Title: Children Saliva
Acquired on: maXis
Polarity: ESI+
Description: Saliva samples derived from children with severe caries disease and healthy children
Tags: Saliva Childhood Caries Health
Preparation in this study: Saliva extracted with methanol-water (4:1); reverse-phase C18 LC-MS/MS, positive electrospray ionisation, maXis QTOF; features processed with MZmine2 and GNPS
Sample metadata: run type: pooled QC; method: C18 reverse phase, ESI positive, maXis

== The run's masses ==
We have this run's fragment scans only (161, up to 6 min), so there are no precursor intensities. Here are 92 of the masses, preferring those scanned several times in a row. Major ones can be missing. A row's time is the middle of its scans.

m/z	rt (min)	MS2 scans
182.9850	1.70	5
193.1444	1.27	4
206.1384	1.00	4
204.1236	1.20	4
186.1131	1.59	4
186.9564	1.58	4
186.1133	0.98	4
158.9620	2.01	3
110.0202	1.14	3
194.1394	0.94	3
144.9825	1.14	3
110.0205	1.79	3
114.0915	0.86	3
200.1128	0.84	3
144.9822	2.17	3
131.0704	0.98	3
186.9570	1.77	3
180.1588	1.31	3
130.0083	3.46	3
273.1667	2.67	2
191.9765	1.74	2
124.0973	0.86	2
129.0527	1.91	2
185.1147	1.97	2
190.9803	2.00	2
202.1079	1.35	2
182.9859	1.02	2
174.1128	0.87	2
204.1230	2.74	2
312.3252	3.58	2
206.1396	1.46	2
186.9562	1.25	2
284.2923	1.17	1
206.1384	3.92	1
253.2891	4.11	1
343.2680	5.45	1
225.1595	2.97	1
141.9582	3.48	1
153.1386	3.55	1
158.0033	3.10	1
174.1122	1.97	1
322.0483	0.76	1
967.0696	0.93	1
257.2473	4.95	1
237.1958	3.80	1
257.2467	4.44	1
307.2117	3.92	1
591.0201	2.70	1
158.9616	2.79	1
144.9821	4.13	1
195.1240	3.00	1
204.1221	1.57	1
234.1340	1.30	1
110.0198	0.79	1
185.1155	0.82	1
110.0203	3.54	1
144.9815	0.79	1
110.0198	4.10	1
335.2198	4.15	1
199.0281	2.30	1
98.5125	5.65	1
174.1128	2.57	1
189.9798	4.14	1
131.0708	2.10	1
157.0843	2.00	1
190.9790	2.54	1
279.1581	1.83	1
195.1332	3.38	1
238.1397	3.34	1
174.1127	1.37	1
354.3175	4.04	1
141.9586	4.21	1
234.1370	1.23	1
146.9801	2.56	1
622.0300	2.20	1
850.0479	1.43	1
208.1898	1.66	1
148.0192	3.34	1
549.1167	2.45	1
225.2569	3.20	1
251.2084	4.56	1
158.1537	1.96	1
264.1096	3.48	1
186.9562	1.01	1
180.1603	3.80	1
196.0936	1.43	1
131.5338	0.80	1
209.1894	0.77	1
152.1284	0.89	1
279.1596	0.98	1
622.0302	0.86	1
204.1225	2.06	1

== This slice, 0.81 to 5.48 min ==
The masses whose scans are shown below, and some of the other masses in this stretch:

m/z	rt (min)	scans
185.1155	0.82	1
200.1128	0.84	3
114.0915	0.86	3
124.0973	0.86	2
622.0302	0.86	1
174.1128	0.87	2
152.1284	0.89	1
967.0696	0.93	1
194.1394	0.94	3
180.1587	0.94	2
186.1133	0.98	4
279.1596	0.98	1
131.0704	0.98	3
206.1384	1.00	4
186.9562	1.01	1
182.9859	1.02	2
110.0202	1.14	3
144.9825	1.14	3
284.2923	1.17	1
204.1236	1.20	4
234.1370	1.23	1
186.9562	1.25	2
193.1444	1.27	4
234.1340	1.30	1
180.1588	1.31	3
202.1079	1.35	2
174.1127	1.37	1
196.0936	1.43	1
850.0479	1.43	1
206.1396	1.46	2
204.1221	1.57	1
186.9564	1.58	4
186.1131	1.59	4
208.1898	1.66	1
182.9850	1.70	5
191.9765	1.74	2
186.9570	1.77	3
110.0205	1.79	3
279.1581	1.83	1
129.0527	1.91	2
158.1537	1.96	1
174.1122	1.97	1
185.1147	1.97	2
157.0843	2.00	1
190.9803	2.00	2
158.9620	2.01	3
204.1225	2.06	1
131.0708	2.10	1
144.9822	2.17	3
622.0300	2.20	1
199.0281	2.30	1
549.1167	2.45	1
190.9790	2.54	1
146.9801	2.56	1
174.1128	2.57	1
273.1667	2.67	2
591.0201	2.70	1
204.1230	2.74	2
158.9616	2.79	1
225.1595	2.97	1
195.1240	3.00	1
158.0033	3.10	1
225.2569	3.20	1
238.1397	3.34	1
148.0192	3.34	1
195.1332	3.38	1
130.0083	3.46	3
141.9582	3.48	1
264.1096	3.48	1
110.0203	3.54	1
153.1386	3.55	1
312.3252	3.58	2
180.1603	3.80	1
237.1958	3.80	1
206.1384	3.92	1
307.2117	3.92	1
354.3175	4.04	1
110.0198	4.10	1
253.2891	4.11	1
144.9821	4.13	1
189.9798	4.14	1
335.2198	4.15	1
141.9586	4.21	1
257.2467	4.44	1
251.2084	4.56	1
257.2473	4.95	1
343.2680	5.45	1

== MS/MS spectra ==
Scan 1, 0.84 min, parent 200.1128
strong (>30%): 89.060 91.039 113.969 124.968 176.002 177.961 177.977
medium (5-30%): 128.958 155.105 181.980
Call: Ion formula probably C6H18NO6+. The call may need more than this one scan. Much of the strong signal is not assigned to this ion.

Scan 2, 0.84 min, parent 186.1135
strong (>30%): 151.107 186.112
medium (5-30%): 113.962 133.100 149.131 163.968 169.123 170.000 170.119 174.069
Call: Ion formula probably C9H16NO3+. This scan alone may not settle the call.

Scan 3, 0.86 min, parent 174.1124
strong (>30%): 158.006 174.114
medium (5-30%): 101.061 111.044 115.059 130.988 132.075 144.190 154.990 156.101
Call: Losses from the precursor: H2O to 156.101. No formula scored well. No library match.

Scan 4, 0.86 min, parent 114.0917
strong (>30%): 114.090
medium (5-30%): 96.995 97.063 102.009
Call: Composition C6H12NO+; not identified further.

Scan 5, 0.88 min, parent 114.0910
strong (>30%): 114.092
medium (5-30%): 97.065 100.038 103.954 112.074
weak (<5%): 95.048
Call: Composition C6H12NO+; not identified further.

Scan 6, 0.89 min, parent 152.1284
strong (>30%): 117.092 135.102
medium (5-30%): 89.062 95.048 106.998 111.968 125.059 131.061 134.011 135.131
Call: Composition C6H18NO3+; not identified further. Confidence 0.96.
Peak formulas, by exact mass:
- 117.092 C6H13O2+ loss of H2O + NH3
- 135.102 C6H15O3+ loss of NH3
Possible structures for C6H14O3 [M+NH4]+ (probability):
- 13% 2-(2-Ethoxyethoxy)ethanol, CCOCCOCCO
- 87% none of these

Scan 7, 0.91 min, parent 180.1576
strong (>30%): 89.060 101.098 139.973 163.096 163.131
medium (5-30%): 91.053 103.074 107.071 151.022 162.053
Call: Losses from the precursor: NH3 to 163.131. No formula scored well. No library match.

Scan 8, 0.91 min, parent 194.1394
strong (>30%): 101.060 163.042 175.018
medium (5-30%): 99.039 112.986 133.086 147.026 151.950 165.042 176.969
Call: No formula scored well. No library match.

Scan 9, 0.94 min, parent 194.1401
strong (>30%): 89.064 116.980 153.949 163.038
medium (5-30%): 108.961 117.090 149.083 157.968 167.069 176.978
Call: No formula scored well. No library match.

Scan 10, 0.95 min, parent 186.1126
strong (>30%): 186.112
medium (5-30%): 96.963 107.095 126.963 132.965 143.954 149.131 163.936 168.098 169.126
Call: Ion formula probably C9H16NO3+.

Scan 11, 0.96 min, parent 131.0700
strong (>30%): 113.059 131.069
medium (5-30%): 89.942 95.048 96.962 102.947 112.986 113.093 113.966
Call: Likely formula C6H10O3 ([M+H]+, ion C6H11O3+).

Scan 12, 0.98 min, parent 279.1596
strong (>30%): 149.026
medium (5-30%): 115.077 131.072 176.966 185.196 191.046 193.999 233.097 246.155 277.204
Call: Ion formula probably C16H23O4+. Much of the strong signal is not assigned to this ion.

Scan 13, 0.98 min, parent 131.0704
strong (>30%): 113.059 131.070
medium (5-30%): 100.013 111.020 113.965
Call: Likely formula C6H10O3 ([M+H]+, ion C6H11O3+). Confidence 0.91.
Peak formulas, by exact mass:
- 113.059 C6H9O2+ loss of H2O
- 131.070 C6H11O3+ (precursor)
Possible structures for C6H10O3 [M+H]+ (probability):
- 26% Mevalolactone, CC1(O)CCOC(=O)C1
- 3% 2-hydroxy-2,4-dimethyloxolan-3-one, CC1COC(C)(O)C1=O
- 71% none of these

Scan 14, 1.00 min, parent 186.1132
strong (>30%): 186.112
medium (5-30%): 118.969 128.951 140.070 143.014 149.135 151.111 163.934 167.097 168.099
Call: Likely formula C9H15NO3 ([M+H]+, ion C9H16NO3+).

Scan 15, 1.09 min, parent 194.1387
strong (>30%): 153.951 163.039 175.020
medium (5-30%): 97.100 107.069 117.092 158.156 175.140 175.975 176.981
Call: Small ions: 117.092 C6H13O2+, 107.069 C4H11O3+. No formula scored well. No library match.

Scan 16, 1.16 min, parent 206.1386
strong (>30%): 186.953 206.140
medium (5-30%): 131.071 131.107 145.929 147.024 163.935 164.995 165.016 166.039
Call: Ion formula probably C9H20NO4+. Much of the strong signal is not assigned to this ion.

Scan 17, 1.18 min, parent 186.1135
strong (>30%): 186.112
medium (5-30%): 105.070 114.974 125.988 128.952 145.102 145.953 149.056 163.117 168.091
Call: Ion formula probably C9H16NO3+. This scan alone may not settle the call.

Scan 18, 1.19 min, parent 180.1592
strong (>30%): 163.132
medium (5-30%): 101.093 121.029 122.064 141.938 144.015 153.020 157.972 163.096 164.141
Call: Losses from the precursor: NH3 to 163.132. Small ions: 163.132 C8H19O3+. No formula scored well. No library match.

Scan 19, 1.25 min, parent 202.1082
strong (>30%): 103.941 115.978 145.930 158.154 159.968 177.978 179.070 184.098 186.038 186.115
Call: Losses from the precursor: H2O to 184.098. No formula scored well. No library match.

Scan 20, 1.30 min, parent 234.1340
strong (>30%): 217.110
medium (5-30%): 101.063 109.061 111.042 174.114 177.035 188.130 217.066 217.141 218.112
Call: Ion formula probably C10H20NO5+. The call may need more than this one scan. Much of the strong signal is not assigned to this ion.

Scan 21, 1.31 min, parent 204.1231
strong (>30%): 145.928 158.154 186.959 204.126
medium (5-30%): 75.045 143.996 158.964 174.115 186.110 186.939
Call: Small ions: 75.045 C3H7O2+. No formula scored well. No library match.

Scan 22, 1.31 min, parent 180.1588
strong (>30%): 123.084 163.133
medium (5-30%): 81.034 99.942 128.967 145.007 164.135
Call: Losses from the precursor: NH3 to 163.133. Small ions: 163.133 C8H19O3+. No formula scored well. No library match.

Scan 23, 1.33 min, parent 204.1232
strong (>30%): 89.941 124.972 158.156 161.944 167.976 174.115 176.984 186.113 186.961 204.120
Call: Losses from the precursor: H2O to 186.113. No formula scored well. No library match.

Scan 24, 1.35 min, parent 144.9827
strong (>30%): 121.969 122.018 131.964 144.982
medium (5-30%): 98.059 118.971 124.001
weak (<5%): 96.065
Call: Ion formula probably C5H2N2NaS+. Much of the strong signal is not assigned to this ion.

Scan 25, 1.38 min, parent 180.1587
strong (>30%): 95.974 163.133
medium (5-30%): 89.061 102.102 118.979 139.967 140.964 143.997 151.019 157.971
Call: Losses from the precursor: NH3 to 163.133. Small ions: 163.133 C8H19O3+. No formula scored well. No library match.

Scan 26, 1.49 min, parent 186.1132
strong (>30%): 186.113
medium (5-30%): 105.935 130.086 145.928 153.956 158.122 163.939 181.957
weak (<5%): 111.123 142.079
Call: Ion formula probably C9H16NO3+.

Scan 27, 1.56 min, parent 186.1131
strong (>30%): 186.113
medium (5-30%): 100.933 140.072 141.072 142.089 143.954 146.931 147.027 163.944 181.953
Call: Ion formula probably C9H16NO3+. This scan alone may not settle the call.

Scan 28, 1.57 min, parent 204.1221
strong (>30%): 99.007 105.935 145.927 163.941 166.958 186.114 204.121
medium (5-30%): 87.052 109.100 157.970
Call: No formula scored well. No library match.

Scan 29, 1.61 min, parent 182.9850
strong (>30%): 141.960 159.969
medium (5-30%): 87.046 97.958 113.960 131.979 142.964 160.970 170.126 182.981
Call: Reads as inorganic or metal-containing ion. This scan alone may not settle the call. Confidence 0.78.

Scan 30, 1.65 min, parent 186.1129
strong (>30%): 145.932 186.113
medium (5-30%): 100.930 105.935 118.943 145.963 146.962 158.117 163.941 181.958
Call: Ion formula probably C9H16NO3+.

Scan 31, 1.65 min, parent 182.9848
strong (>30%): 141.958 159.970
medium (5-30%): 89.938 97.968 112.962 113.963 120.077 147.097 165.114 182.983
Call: Reads as inorganic or metal-containing ion. Confidence 0.80.

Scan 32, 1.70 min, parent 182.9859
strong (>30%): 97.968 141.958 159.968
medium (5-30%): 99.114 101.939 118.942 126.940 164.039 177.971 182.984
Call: Reads as inorganic or metal-containing ion. This scan alone may not settle the call. Confidence 0.78.

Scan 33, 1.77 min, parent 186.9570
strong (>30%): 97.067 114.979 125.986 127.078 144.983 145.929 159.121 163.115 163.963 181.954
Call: No formula scored well. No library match.

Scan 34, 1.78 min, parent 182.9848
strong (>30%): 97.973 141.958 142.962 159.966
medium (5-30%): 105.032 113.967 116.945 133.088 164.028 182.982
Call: Reads as inorganic or metal-containing ion. This scan alone may not settle the call. Confidence 0.77.

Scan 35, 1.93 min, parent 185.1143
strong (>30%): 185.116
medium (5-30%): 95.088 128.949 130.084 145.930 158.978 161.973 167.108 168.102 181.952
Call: No formula scored well. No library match.

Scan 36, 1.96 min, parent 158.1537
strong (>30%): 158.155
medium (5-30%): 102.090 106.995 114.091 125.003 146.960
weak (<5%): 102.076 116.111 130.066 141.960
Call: Ion formula probably C9H20NO+. The call may need more than this one scan.

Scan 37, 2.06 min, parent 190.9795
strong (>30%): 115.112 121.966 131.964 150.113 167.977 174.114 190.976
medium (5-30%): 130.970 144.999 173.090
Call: No formula scored well. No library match.

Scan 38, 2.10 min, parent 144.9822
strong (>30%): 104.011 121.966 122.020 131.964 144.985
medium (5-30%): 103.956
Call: Likely iron adduct ion: FeC3H7NO2+. Confidence 0.96.

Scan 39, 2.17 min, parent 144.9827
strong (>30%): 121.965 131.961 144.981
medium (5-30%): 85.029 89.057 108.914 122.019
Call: Likely iron adduct ion: FeC3H7NO2+. This scan alone may not settle the call. Confidence 0.94.

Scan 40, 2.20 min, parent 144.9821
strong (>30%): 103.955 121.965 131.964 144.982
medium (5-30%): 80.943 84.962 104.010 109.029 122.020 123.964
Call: Likely iron adduct ion: FeC3H7NO2+. This scan alone may not settle the call. Confidence 0.94.

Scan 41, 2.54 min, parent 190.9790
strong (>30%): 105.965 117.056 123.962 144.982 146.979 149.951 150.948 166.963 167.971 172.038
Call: No formula scored well. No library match.

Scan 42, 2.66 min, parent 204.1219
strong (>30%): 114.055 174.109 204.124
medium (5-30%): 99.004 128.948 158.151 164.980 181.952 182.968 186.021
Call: Ion formula probably C9H18NO4+. The call may need more than this one scan. Much of the strong signal is not assigned to this ion.

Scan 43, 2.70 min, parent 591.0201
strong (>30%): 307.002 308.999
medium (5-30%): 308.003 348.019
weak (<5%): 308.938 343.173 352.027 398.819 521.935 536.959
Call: Composition C20H18Cl2N8NaO4S2+; not identified further. Confidence 0.97.

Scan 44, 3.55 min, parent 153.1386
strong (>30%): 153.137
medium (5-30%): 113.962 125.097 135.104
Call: Ion formula probably C9H17N2+.

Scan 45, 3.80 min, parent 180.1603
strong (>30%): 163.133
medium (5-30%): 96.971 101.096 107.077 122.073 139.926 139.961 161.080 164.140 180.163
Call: Losses from the precursor: NH3 to 163.133. Small ions: 163.133 C8H19O3+. No formula scored well. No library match.

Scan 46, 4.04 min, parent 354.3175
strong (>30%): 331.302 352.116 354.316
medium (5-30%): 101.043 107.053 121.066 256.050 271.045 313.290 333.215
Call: No formula scored well. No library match.

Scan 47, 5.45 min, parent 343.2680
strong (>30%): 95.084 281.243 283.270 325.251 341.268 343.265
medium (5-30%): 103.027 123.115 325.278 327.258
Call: No formula scored well. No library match.

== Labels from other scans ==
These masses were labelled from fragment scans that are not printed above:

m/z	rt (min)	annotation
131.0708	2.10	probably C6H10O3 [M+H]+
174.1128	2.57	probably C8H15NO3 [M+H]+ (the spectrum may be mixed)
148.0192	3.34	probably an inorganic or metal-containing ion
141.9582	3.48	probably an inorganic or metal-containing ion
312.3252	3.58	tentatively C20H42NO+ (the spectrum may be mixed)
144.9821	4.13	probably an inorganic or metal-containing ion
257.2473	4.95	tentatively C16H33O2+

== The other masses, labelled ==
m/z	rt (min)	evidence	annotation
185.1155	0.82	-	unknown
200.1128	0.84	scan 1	tentatively C6H18NO6+ (the spectrum may be mixed)
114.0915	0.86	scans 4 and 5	probably C6H12NO+
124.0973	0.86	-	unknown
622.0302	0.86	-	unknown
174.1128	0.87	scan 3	unknown
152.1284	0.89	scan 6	C6H18NO3+
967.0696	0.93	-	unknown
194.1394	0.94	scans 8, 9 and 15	unknown
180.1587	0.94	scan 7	unknown
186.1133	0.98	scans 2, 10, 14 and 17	probably C9H15NO3 [M+H]+
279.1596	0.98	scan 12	tentatively C16H23O4+ (the spectrum may be mixed)
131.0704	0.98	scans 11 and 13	probably C6H10O3 [M+H]+
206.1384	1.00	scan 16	tentatively C9H20NO4+ (the spectrum may be mixed)
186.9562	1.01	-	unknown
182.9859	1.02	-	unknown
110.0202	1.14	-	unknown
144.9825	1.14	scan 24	tentatively C5H2N2NaS+ (the spectrum may be mixed)
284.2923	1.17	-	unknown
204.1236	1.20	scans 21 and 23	unknown
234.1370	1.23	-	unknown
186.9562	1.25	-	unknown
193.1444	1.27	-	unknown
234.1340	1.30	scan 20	tentatively C10H20NO5+ (the spectrum may be mixed)
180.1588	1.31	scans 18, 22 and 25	unknown
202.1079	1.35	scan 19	unknown
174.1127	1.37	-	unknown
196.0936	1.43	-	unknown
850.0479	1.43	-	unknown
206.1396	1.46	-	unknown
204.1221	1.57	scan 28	unknown
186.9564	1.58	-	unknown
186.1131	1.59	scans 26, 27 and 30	tentatively C9H16NO3+
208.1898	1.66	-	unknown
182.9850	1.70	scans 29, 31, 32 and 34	probably an inorganic or metal-containing ion
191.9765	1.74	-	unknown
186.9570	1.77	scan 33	unknown
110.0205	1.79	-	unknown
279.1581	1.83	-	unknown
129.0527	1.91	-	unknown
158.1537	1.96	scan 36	tentatively C9H20NO+
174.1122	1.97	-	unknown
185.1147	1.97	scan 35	unknown
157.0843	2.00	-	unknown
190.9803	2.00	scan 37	unknown
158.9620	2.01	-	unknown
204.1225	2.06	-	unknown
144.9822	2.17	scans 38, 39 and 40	probably an iron adduct ion
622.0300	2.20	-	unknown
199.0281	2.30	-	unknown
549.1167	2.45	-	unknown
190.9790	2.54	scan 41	unknown
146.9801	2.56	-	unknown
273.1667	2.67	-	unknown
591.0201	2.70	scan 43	C20H18Cl2N8NaO4S2+
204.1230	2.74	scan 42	tentatively C9H18NO4+ (the spectrum may be mixed)
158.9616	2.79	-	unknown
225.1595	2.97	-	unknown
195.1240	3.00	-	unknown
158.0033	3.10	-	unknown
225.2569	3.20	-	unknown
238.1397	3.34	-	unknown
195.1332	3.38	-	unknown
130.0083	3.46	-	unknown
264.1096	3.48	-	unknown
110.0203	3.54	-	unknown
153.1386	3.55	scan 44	tentatively C9H17N2+
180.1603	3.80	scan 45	unknown
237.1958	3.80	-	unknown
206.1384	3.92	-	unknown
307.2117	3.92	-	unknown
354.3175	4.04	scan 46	unknown
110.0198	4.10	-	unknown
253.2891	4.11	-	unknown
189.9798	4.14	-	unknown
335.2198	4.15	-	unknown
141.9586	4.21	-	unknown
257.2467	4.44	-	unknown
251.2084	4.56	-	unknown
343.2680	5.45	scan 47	unknown